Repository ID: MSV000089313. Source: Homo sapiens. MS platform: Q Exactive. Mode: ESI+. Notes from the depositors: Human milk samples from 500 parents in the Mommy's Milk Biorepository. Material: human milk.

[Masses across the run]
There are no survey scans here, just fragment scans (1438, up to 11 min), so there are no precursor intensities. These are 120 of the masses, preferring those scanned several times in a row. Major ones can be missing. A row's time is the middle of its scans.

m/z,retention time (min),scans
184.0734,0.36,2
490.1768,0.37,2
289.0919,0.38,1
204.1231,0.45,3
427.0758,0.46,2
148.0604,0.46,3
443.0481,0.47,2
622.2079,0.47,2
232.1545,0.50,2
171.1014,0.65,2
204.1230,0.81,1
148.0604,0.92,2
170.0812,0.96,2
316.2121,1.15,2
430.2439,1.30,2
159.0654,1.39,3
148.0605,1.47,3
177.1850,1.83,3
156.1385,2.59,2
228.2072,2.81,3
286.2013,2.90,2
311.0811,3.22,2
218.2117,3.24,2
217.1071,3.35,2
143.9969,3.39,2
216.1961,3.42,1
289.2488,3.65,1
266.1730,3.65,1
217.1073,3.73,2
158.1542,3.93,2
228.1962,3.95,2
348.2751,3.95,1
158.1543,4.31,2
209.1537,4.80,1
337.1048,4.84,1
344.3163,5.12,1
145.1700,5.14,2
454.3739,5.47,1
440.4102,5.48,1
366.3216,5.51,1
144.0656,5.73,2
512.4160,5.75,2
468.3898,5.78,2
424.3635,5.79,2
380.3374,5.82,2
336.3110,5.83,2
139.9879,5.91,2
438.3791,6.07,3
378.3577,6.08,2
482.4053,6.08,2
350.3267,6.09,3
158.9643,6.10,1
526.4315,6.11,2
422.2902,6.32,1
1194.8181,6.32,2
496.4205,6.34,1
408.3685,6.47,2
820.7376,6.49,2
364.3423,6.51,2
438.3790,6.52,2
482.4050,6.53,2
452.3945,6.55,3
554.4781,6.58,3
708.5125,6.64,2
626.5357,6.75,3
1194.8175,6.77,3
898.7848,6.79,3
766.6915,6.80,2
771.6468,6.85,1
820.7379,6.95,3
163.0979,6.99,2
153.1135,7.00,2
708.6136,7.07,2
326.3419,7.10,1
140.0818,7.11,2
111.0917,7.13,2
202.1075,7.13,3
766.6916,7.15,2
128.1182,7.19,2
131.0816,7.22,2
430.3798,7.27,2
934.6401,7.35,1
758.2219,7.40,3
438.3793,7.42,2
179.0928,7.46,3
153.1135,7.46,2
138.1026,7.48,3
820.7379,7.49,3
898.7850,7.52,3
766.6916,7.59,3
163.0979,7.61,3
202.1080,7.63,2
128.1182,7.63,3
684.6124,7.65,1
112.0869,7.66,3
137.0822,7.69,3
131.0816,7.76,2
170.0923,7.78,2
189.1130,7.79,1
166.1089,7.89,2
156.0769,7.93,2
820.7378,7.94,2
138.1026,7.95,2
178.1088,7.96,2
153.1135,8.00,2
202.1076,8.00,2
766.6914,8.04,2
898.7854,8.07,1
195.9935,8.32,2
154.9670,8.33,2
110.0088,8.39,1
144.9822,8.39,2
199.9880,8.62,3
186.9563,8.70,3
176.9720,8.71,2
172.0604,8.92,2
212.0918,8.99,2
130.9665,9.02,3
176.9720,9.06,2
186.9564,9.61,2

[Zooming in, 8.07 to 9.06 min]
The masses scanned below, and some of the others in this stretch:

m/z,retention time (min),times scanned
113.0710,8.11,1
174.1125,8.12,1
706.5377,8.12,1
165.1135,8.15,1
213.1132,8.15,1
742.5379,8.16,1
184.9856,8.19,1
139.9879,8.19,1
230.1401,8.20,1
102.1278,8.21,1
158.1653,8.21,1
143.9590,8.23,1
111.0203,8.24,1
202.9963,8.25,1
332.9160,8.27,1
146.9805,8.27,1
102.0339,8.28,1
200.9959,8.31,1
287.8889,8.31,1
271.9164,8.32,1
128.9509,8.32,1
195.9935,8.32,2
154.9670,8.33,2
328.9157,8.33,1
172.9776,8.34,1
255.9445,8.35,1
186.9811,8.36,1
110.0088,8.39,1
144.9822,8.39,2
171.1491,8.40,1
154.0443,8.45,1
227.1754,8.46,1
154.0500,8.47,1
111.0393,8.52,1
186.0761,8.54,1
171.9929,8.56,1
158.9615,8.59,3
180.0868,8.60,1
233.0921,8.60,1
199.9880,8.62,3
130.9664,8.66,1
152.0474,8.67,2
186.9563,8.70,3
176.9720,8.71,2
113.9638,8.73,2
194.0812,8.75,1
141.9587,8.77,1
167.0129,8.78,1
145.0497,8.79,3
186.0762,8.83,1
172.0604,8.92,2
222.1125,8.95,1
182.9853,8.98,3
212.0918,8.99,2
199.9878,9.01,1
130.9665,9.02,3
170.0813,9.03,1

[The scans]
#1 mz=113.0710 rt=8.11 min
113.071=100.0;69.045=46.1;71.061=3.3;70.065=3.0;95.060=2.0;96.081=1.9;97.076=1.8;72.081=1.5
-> Ion formula C5H9N2O+; adduct and structure open.
Peak formulas, by exact mass: 69.045 = C3H5N2+; 70.065 = C4H8N+; 71.061 = C3H7N2+; 95.060 = C5H7N2+; 113.071 = precursor

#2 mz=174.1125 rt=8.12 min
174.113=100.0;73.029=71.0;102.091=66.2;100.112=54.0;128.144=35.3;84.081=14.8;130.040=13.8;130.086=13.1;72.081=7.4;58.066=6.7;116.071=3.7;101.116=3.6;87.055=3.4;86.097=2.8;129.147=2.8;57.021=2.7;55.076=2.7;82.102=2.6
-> Ion formula C8H16NO3+; adduct and structure open.
Peak formulas, by exact mass: 58.066 = C3H8N+; 72.081 = C4H10N+; 73.029 = C3H5O2+; 84.081 = C5H10N+; 100.112 = C6H14N+; 102.091 = C5H12NO+; 116.071 = C5H10NO2+; 130.086 = C6H12NO2+; 174.113 = precursor

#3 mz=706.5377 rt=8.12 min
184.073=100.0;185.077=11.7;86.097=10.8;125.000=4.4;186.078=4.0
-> phosphatidylcholine; PC 30:0; C38H76NO8P; [M+H]+.
Peak formulas, by exact mass: 86.097 = C5H12N+; 125.000 = C2H6O4P+; 184.073 = C5H15NO4P+

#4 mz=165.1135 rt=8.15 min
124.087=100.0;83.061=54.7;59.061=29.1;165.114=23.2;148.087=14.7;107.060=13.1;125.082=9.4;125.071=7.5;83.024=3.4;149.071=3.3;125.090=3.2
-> Ion formula C8H13N4+; adduct and structure open.
Peak formulas, by exact mass: 59.061 = C2H7N2+; 83.061 = C4H7N2+; 107.060 = C6H7N2+; 124.087 = C6H10N3+; 125.082 = C5H9N4+; 148.087 = C8H10N3+; 165.114 = precursor

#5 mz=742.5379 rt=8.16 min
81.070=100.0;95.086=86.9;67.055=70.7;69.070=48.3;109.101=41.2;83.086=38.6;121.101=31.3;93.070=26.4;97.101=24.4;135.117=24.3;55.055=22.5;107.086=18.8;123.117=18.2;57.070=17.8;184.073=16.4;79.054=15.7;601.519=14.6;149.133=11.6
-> Ion formula C41H77NO8P+; adduct and structure open. Likely class: Glycerophospholipids.
Peak formulas, by exact mass: 55.055 = C4H7+; 57.070 = C4H9+; 67.055 = C5H7+; 69.070 = C5H9+; 79.054 = C6H7+; 81.070 = C6H9+; 83.086 = C6H11+; 93.070 = C7H9+; 95.086 = C7H11+; 97.101 = C7H13+; 107.086 = C8H11+; 109.101 = C8H13+; 121.101 = C9H13+; 123.117 = C9H15+; 135.117 = C10H15+; 149.133 = C11H17+; 184.073 = C5H15NO4P+; 601.519 = C39H69O4+

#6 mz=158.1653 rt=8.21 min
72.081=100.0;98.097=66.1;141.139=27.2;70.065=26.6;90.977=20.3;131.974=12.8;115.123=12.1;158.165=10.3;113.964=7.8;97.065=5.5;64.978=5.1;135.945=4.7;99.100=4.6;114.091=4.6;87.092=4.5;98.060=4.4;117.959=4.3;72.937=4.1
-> Ion C8H20N3+, likely [M+H]+ of C8H19N3; structure open. Likely class: Organonitrogen compounds.
Structure candidates for C8H19N3 [M+H]+, most likely first: 1,4,7-Triazacycloundecane, C1CCNCCNCCNC1 (0.50); 1,4,8-triazacycloundecane, C1CNCCCNCCNC1 (0.05); something else (0.45)
Peak formulas, by exact mass: 70.065 = C4H8N+; 72.081 = C4H10N+; 87.092 = C4H11N2+; 98.097 = C6H12N+; 115.123 = C6H15N2+; 141.139 = C8H17N2+; 158.165 = precursor

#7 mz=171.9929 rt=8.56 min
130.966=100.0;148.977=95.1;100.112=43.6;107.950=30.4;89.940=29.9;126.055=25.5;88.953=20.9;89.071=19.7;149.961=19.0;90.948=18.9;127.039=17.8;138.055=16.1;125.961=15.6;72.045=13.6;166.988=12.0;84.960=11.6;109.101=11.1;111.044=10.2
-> Reads as iron adduct ion (FeC4H8N2O2+).

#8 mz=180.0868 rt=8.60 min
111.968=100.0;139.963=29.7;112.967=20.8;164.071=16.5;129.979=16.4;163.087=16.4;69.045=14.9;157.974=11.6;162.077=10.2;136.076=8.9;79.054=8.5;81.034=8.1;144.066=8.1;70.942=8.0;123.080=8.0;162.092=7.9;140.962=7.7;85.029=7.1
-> Ion C6H14NO5+, likely [M+H]+ of C6H13NO5; structure open. Some main peaks are unassigned, so the spectrum may be mixed.

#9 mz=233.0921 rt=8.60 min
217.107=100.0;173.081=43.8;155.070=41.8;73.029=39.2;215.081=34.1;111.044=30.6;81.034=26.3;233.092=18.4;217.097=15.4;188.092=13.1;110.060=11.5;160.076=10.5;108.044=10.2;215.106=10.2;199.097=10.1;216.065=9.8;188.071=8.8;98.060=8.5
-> Ion formula C12H13N2O3+; adduct and structure open.
Peak formulas, by exact mass: 73.029 = C3H5O2+; 81.034 = C5H5O+; 98.060 = C5H8NO+; 108.044 = C6H6NO+; 110.060 = C6H8NO+; 111.044 = C6H7O2+; 155.070 = C8H11O3+; 160.076 = C10H10NO+; 188.071 = C11H10NO2+; 215.081 = C12H11N2O2+; 216.065 = C12H10NO3+; 233.092 = precursor

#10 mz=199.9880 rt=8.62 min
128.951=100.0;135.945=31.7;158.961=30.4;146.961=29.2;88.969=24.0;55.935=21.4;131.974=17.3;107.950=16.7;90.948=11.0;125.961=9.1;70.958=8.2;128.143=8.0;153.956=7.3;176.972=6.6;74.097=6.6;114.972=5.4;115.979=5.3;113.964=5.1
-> Reads as inorganic or metal-containing ion.

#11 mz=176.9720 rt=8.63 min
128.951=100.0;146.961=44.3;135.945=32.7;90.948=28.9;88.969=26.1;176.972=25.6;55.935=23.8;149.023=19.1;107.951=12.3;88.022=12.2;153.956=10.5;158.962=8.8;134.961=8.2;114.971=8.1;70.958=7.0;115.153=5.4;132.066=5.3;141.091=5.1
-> Reads as inorganic or metal-containing ion.

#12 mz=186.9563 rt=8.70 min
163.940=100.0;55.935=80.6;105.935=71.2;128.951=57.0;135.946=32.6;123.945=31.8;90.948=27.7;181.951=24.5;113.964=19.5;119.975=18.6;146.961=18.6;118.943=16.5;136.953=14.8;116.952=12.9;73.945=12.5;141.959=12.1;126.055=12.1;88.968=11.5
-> Reads as inorganic or metal-containing ion.

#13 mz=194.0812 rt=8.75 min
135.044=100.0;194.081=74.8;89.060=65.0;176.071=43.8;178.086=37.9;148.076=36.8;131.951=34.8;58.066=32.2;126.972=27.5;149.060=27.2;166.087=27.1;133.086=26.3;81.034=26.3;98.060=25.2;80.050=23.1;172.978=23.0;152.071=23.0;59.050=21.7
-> Ion C10H12NO3+, likely [M+H]+ of C10H11NO3; structure open.
Peak formulas, by exact mass: 58.066 = C3H8N+; 59.050 = C3H7O+; 80.050 = C5H6N+; 81.034 = C5H5O+; 89.060 = C4H9O2+; 98.060 = C5H8NO+; 135.044 = C8H7O2+; 148.076 = C9H10NO+; 149.060 = C9H9O2+; 152.071 = C8H10NO2+; 166.087 = C9H12NO2+; 176.071 = C10H10NO2+; 194.081 = precursor

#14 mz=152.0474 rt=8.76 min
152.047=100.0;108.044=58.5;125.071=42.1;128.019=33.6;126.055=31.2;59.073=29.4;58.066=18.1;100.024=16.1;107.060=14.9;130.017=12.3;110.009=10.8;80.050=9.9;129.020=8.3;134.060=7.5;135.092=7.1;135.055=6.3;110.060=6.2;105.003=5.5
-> Tentative composition C6H11KNO+. This ion alone may not settle the call. Some main peaks are unassigned, so the spectrum may be mixed.

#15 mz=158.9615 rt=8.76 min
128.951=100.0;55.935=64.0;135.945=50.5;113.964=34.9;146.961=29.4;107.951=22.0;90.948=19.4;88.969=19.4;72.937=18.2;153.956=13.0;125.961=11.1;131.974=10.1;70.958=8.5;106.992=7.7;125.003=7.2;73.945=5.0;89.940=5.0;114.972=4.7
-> Reads as salt cluster ion.

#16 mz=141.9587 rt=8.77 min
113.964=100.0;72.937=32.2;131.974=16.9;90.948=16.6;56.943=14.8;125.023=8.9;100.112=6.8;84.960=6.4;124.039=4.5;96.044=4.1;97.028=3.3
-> Reads as inorganic or metal-containing ion.

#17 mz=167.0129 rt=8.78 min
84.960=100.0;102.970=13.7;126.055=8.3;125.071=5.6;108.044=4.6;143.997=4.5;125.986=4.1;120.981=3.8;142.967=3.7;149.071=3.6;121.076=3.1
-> Reads as calcium adduct ion (CaC5H7N2O2+).

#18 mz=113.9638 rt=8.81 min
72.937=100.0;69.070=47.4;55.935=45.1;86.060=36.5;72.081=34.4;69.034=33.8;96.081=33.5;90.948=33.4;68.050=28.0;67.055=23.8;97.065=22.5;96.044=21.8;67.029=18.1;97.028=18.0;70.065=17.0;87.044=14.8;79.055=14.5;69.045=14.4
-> Reads as iron adduct ion (FeC2H4NO+). A better scan would help confirm this.

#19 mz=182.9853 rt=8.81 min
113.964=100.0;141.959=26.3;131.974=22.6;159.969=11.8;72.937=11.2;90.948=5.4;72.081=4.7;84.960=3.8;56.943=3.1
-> Reads as inorganic or metal-containing ion.

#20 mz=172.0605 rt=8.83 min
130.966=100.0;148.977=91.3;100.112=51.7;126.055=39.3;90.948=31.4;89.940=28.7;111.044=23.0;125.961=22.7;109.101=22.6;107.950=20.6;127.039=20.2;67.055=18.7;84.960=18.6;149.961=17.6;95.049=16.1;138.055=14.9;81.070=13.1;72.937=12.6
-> Tentative composition C7H10NO4+. A better scan would help confirm this. Some main peaks are unassigned, so the spectrum may be mixed.

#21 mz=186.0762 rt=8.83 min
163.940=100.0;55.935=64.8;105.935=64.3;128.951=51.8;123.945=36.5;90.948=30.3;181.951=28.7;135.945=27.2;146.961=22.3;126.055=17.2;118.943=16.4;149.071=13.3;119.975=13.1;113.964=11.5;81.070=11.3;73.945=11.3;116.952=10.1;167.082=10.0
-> Reads as inorganic or metal-containing ion. A better scan would help confirm this.

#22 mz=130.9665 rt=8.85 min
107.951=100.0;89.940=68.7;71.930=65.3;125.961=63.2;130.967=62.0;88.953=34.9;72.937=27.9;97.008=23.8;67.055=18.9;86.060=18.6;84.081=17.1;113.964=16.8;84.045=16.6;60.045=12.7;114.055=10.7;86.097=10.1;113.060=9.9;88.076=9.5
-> Reads as iron adduct ion (FeC2H5NO2+).

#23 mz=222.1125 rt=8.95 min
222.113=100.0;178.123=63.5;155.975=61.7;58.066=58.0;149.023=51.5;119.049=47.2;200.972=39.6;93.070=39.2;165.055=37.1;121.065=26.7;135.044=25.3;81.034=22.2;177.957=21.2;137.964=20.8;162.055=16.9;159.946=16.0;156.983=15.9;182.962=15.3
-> Ion formula C12H16NO3+; adduct and structure open.
Peak formulas, by exact mass: 58.066 = C3H8N+; 81.034 = C5H5O+; 93.070 = C7H9+; 119.049 = C8H7O+; 121.065 = C8H9O+; 135.044 = C8H7O2+; 149.023 = C8H5O3+; 162.055 = C9H8NO2+; 165.055 = C9H9O3+; 178.123 = C11H16NO+; 222.113 = precursor

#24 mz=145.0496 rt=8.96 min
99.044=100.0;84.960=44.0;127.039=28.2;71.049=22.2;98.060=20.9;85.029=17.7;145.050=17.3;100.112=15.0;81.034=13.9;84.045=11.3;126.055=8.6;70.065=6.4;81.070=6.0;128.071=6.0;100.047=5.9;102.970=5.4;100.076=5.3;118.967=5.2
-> Ion formula C6H9O4+; adduct and structure open.
Peak formulas, by exact mass: 71.049 = C4H7O+; 81.034 = C5H5O+; 85.029 = C4H5O2+; 99.044 = C5H7O2+; 127.039 = C6H7O3+; 145.050 = precursor

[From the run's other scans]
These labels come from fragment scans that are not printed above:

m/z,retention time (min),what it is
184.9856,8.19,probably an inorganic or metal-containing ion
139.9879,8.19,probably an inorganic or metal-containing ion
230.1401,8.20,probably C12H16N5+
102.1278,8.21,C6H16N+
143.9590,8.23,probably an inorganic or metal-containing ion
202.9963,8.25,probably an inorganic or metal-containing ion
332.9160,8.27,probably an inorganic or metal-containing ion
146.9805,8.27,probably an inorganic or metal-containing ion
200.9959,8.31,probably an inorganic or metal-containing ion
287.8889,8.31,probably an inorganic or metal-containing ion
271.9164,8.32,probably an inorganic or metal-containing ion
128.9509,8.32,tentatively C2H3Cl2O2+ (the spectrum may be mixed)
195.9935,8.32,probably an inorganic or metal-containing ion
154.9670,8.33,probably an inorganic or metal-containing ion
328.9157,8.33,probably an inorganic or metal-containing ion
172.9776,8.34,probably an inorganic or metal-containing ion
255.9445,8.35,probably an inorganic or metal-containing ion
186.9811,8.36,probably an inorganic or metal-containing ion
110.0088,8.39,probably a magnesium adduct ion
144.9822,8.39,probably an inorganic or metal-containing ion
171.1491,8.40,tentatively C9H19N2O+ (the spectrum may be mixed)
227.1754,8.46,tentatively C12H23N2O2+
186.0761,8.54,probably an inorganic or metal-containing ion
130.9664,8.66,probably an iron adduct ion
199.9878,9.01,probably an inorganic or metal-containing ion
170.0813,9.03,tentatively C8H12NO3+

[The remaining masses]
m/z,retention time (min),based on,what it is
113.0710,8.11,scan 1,C5H9N2O+
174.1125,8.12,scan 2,C8H16NO3+
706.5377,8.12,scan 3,"PC 30:0, C38H76NO8P [M+H]+"
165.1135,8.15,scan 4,C8H13N4+
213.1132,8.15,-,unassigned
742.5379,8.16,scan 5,C41H77NO8P+
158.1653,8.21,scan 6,probably C8H19N3 [M+H]+
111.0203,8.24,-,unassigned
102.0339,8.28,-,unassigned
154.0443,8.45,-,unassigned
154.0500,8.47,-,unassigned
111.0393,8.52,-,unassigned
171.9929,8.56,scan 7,probably an iron adduct ion
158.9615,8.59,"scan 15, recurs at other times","probably a salt cluster ion (perhaps background, or a peak's tail)"
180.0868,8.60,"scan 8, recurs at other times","probably C6H13NO5 [M+H]+ (the spectrum may be mixed) (perhaps background, or a peak's tail)"
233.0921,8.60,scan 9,C12H13N2O3+
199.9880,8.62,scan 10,probably an inorganic or metal-containing ion
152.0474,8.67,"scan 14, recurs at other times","tentatively C6H11KNO+ (the spectrum may be mixed) (perhaps background, or a peak's tail)"
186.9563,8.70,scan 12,probably an inorganic or metal-containing ion
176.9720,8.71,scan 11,probably an inorganic or metal-containing ion
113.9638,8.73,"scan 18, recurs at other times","probably an iron adduct ion (perhaps background, or a peak's tail)"
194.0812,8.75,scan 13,probably C10H11NO3 [M+H]+
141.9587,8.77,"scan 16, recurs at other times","probably an inorganic or metal-containing ion (perhaps background, or a peak's tail)"
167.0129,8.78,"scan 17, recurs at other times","probably a calcium adduct ion (perhaps background, or a peak's tail)"
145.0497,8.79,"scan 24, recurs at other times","C6H9O4+ (perhaps background, or a peak's tail)"
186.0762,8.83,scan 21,probably an inorganic or metal-containing ion
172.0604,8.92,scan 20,tentatively C7H10NO4+ (the spectrum may be mixed)
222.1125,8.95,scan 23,C12H16NO3+
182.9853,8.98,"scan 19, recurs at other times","probably an inorganic or metal-containing ion (perhaps background, or a peak's tail)"
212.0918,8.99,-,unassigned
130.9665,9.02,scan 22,probably an iron adduct ion